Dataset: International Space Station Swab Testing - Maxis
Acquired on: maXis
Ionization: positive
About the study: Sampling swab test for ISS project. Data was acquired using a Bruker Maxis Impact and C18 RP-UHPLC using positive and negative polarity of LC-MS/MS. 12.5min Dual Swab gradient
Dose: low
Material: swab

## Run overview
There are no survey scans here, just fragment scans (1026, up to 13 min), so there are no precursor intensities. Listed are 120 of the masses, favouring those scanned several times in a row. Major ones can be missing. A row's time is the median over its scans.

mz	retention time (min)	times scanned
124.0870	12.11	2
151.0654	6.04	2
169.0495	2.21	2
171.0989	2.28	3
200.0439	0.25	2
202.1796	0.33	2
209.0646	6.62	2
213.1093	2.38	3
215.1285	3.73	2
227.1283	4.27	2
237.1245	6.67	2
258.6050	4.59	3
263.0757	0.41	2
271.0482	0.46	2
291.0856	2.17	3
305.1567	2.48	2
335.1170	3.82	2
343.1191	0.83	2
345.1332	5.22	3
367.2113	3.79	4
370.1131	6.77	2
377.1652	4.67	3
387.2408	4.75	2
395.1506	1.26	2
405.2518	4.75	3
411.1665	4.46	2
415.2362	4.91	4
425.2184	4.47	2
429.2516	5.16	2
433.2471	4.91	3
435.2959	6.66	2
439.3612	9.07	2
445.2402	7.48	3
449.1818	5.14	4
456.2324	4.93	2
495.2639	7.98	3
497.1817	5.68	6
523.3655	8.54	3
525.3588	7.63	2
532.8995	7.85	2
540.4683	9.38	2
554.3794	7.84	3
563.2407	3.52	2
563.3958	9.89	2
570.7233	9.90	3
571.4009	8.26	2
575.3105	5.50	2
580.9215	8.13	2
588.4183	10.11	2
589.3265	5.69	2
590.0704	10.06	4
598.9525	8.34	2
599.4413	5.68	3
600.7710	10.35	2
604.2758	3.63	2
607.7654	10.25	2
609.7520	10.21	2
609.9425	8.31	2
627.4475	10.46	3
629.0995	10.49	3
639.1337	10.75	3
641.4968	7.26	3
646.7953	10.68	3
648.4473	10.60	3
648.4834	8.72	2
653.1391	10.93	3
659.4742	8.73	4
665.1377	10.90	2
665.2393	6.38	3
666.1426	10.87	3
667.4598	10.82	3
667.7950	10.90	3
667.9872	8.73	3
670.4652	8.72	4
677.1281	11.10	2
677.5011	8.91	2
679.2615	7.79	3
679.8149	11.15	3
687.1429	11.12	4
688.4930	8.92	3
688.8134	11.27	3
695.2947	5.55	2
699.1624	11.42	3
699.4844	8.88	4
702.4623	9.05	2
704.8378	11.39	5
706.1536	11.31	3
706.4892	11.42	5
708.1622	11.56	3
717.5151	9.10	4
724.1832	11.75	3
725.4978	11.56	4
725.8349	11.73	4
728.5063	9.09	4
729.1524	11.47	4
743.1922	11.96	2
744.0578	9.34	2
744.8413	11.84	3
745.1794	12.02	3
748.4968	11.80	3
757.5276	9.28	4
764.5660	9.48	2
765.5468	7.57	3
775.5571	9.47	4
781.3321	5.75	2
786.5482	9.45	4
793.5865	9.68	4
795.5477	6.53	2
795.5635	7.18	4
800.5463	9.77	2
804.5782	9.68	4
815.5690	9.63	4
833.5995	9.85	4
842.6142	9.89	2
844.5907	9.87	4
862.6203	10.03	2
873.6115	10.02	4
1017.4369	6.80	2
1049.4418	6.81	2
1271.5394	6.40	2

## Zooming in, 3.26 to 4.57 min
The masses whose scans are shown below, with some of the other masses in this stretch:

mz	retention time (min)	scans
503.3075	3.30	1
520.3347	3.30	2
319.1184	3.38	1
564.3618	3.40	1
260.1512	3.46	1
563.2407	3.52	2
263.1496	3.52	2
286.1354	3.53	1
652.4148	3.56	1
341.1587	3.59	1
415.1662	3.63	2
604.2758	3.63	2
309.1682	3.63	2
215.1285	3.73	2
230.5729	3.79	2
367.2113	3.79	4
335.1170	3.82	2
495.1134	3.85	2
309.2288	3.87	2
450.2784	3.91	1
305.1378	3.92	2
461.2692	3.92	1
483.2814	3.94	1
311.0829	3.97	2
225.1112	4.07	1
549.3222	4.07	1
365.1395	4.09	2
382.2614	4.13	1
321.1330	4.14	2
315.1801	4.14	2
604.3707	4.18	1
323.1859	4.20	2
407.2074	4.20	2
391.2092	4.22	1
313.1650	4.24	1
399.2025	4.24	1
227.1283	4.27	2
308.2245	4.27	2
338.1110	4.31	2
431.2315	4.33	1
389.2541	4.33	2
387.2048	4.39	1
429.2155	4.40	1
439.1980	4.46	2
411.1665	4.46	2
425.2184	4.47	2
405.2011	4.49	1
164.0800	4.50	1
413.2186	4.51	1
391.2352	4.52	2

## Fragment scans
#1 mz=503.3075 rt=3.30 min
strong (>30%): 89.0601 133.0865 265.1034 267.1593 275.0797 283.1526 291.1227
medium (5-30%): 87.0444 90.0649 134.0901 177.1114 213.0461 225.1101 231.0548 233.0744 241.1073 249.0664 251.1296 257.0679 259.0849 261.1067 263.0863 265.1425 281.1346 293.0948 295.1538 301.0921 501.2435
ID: [M+H]+ of C22H46O12, probably undecaethylene glycol, OCCOCCOCCOCCOCCOCCOCCOCCOCCOCCOCCO. Likely class: Organooxygen compounds.
Candidates for C22H46O12 [M+H]+, with the chance of each:
- 0.85 undecaethylene glycol, OCCOCCOCCOCCOCCOCCOCCOCCOCCOCCOCCO
- 0.15 not listed

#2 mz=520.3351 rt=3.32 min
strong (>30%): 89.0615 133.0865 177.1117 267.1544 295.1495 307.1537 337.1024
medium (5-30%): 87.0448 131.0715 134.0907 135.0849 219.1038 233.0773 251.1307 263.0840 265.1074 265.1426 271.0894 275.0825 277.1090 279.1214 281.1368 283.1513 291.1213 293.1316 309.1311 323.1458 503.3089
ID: Elutes with scan 1, and together they fit one molecule, C22H46O12, as [M+H]+ there and [M+NH4]+ here. Losses from the precursor: NH3 to 503.3089. [M+NH4]+ of C22H46O12, probably undecaethylene glycol, OCCOCCOCCOCCOCCOCCOCCOCCOCCOCCOCCO. Likely class: Organooxygen compounds.
Candidates for C22H46O12 [M+NH4]+, with the chance of each:
- 0.84 undecaethylene glycol, OCCOCCOCCOCCOCCOCCOCCOCCOCCOCCOCCO
- 0.16 not listed

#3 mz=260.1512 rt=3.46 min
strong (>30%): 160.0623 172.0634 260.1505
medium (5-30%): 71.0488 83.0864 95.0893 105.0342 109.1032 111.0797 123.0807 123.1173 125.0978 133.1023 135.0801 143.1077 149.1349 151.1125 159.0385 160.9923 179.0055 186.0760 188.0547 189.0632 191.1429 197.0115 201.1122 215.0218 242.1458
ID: Assigned product ions: 172.0634 C8H6N5+, 160.0623 C7H6N5+, 151.1125 C10H15O+. Tentatively 1,N6-Hydroxy-epoxyoctenal-adenine, CCCCCC(O)c1cnc2c3[nH]cnc3ncn12 (C13H17N5O, [M+H]+).
Candidates for C13H17N5O [M+H]+, with the chance of each:
- 0.51 1,N6-Hydroxy-epoxyoctenal-adenine, CCCCCC(O)c1cnc2c3[nH]cnc3ncn12
- 0.49 not listed

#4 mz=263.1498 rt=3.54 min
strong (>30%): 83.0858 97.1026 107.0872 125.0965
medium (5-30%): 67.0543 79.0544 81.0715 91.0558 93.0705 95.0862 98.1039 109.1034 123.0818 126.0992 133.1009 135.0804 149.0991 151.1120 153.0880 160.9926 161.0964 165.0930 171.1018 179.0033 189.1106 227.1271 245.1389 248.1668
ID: Losses from the precursor: H2O to 245.1389, 2 H2O to 227.1271, C6H12O6 to 83.0858. A weak lead: MG 9:1;O2, C12H22O6, [M+H]+. A better scan would help confirm this.

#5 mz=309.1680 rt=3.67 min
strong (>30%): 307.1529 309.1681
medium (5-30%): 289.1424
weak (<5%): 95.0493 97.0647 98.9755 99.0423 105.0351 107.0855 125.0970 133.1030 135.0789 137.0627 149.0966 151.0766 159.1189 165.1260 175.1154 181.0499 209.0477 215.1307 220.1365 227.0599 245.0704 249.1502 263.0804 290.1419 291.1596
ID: Tentative composition C15H26NaO5+. A better scan would help confirm this.

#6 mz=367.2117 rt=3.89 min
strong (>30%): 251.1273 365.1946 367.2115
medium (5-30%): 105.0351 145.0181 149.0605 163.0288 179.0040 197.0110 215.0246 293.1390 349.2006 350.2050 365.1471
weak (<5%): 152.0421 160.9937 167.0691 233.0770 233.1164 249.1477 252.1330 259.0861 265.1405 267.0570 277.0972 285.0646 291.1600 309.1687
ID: Losses from the precursor: H2O to 349.2006. Tentative composition C20H31O6+.

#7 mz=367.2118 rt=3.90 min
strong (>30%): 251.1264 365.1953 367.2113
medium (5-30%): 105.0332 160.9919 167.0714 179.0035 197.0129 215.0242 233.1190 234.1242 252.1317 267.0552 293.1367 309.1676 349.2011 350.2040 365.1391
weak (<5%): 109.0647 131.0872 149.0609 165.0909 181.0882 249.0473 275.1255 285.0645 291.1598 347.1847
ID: Losses from the precursor: H2O to 349.2011. Tentative composition C20H31O6+.

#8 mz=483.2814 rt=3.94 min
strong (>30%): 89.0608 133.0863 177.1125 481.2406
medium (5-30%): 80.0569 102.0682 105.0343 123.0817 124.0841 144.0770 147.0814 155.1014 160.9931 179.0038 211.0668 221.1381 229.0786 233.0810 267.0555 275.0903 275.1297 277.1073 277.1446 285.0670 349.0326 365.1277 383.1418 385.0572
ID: Tentative composition C22H43O11+.

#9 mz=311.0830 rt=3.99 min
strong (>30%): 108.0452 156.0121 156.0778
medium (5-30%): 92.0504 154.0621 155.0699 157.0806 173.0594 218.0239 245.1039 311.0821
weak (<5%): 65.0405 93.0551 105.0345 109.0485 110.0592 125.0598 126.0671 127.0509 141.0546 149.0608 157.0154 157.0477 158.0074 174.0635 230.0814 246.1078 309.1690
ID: Tentatively Sulfadimethoxine, COc1cc(NS(=O)(=O)c2ccc(N)cc2)nc(OC)n1 (C12H14N4O4S, [M+H]+). A better scan would help confirm this.
Candidates for C12H14N4O4S [M+H]+, with the chance of each:
- 0.59 Sulfadimethoxine, COc1cc(NS(=O)(=O)c2ccc(N)cc2)nc(OC)n1
- 0.07 sulphamoprine, COc1cc(OC)nc(NS(=O)(=O)c2ccc(N)cc2)n1
- 0.04 Sulfadoxine, COc1ncnc(NS(=O)(=O)c2ccc(N)cc2)c1OC
- 0.30 not listed

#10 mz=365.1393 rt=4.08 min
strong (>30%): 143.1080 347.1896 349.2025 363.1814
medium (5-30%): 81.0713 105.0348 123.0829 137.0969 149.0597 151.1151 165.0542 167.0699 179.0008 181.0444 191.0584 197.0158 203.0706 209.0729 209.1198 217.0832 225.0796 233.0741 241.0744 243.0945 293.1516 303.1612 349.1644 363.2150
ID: Tentative composition C20H22NaO5+. Another ion of the same compound would help confirm this.

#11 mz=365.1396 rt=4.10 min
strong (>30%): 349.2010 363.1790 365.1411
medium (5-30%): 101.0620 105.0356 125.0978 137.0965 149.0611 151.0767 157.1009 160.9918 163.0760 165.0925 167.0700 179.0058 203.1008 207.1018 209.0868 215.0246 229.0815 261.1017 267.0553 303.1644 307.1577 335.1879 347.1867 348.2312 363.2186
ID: Tentative composition C20H22NaO5+. Another ion of the same compound would help confirm this.

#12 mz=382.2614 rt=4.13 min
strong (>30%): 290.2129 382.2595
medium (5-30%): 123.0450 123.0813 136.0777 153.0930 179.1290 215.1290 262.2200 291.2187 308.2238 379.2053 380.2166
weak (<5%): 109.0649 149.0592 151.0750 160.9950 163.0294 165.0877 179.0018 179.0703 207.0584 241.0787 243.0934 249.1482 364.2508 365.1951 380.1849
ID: Tentative composition C21H36NO5+.
Candidates for C21H35NO5 [M+H]+, with the chance of each:
- 0.19 2,3-dihydroxypropyl 4-(11-hydroxyundecylamino)benzoate, O=C(OCC(O)CO)c1ccc(NCCCCCCCCCCCO)cc1
- 0.81 not listed

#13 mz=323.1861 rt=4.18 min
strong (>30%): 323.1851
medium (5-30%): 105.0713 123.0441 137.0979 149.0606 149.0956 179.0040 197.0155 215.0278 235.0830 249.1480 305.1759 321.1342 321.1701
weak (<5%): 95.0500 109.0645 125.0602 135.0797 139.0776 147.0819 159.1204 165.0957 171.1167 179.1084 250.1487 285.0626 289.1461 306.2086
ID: Losses from the precursor: H2O to 305.1759. Fragments: 305.1759 C18H25O4+, 249.1480 C15H21O3+, 123.0441 C7H7O2+, 105.0713 C8H9+. Tentative composition C18H27O5+.

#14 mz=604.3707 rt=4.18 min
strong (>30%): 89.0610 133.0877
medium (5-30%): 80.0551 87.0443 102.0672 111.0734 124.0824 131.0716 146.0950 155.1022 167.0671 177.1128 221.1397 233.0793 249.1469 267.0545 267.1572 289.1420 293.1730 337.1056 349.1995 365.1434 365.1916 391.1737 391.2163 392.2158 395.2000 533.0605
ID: Tentative composition C30H54NO11+.

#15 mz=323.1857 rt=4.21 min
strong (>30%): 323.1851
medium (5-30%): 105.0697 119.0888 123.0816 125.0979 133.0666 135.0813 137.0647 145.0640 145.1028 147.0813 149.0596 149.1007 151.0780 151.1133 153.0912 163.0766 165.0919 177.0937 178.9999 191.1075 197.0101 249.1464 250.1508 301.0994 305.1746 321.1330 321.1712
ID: Losses from the precursor: H2O to 305.1746. Tentative composition C18H27O5+.

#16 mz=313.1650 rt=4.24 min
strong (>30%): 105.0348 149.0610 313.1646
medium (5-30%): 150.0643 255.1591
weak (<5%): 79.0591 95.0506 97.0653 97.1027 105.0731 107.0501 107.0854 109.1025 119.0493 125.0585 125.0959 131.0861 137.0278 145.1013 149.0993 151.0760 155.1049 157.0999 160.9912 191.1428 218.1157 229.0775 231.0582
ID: Tentative composition C16H25O6+. This spectrum alone may not be enough to confirm it.

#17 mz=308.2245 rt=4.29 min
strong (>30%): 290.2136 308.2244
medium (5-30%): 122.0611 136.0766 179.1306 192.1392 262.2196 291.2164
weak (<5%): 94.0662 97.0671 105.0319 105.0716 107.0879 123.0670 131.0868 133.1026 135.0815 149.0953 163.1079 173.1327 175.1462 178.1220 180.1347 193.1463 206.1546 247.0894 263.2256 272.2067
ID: Losses from the precursor: H2O to 290.2136, CH2O2 to 262.2196. Likely formula C18H29NO3 ([M+H]+, ion C18H30NO3+). A better scan would help confirm this.

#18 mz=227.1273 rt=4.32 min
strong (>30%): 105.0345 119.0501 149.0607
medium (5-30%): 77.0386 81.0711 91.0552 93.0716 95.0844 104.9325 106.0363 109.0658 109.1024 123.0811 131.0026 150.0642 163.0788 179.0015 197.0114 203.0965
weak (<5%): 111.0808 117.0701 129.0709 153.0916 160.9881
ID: Fragments: 149.0607 C9H9O2+, 105.0345 C7H5O+. Tentative composition C12H19O4+.

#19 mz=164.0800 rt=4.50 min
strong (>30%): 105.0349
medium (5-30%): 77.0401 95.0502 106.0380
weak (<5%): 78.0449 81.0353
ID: Tentative composition C8H10N3O+.
Candidates for C8H9N3O [M+H]+, with the chance of each:
- 0.24 N-(diaminomethylidene)benzamide, NC(N)=NC(=O)c1ccccc1
- 0.76 not listed

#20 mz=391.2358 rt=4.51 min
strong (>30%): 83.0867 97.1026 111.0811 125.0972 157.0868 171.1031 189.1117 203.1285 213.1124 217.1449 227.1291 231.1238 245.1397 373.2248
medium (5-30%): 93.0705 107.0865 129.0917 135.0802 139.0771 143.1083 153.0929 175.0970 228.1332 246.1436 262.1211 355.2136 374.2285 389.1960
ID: Losses from the precursor: H2O to 373.2248, 2 H2O to 355.2136. Tentative composition C19H35O8+.

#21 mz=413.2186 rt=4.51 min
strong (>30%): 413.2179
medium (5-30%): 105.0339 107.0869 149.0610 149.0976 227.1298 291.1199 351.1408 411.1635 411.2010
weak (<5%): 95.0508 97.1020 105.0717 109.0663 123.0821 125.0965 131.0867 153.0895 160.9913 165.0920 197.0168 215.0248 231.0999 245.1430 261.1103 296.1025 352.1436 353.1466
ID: Tentative composition C19H34NaO8+. Another ion of the same compound would help confirm this.

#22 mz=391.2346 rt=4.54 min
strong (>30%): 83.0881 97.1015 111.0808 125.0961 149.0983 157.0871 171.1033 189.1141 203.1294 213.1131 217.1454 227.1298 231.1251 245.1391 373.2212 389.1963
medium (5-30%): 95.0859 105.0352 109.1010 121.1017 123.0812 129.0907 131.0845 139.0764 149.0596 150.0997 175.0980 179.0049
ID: Tentative composition C19H35O8+. A better scan would help confirm this.

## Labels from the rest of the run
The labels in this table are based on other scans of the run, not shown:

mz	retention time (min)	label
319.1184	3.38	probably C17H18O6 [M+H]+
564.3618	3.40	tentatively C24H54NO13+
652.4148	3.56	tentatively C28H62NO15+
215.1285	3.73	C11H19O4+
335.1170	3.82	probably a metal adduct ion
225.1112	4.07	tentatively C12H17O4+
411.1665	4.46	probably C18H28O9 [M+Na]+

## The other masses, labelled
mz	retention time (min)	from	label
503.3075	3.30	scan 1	likely undecaethylene glycol, C22H46O12 [M+H]+, usually a lab contaminant
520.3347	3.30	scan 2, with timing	probably [M+NH4]+ of the molecule that gives 503.3075 (likely undecaethylene glycol), usually a lab contaminant
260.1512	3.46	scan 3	tentatively 1,N6-Hydroxy-epoxyoctenal-adenine, C13H17N5O [M+H]+
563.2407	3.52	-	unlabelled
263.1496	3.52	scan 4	tentatively MG 9:1;O2, C12H22O6 [M+H]+
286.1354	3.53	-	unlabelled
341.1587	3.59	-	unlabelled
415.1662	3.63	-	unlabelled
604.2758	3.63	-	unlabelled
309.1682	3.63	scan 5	tentatively C15H26NaO5+
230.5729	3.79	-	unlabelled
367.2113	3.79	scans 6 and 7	tentatively C20H31O6+
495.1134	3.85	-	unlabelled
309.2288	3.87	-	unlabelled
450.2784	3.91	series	likely a PEG-type polymer or detergent, one of a series 44.026 Da apart in neutral mass
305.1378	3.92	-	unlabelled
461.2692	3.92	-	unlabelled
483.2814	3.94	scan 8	tentatively C22H43O11+
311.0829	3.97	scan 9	tentatively Sulfadimethoxine, C12H14N4O4S [M+H]+, often an added standard
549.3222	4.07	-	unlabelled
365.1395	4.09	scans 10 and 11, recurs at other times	tentatively C20H22NaO5+ (perhaps background, or a peak's tail)
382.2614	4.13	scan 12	tentatively C21H36NO5+
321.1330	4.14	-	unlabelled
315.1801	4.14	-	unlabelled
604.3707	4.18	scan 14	tentatively C30H54NO11+
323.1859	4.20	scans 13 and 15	tentatively C18H27O5+
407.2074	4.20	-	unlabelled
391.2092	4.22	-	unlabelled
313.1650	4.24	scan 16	tentatively C16H25O6+
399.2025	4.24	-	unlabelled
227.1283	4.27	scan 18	tentatively C12H19O4+
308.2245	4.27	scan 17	probably C18H29NO3 [M+H]+
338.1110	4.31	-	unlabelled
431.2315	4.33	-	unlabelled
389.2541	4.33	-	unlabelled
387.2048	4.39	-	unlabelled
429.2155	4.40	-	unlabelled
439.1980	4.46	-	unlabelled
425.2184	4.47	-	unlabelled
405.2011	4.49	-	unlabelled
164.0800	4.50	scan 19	tentatively C8H10N3O+
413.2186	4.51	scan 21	tentatively C19H34NaO8+
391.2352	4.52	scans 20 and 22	tentatively C19H35O8+

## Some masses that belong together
- At 3.30 min, 2 masses probably come from one molecule, likely undecaethylene glycol (C22H46O12), usually a lab contaminant: 503.3075 [M+H]+ and 520.3347 [M+NH4]+.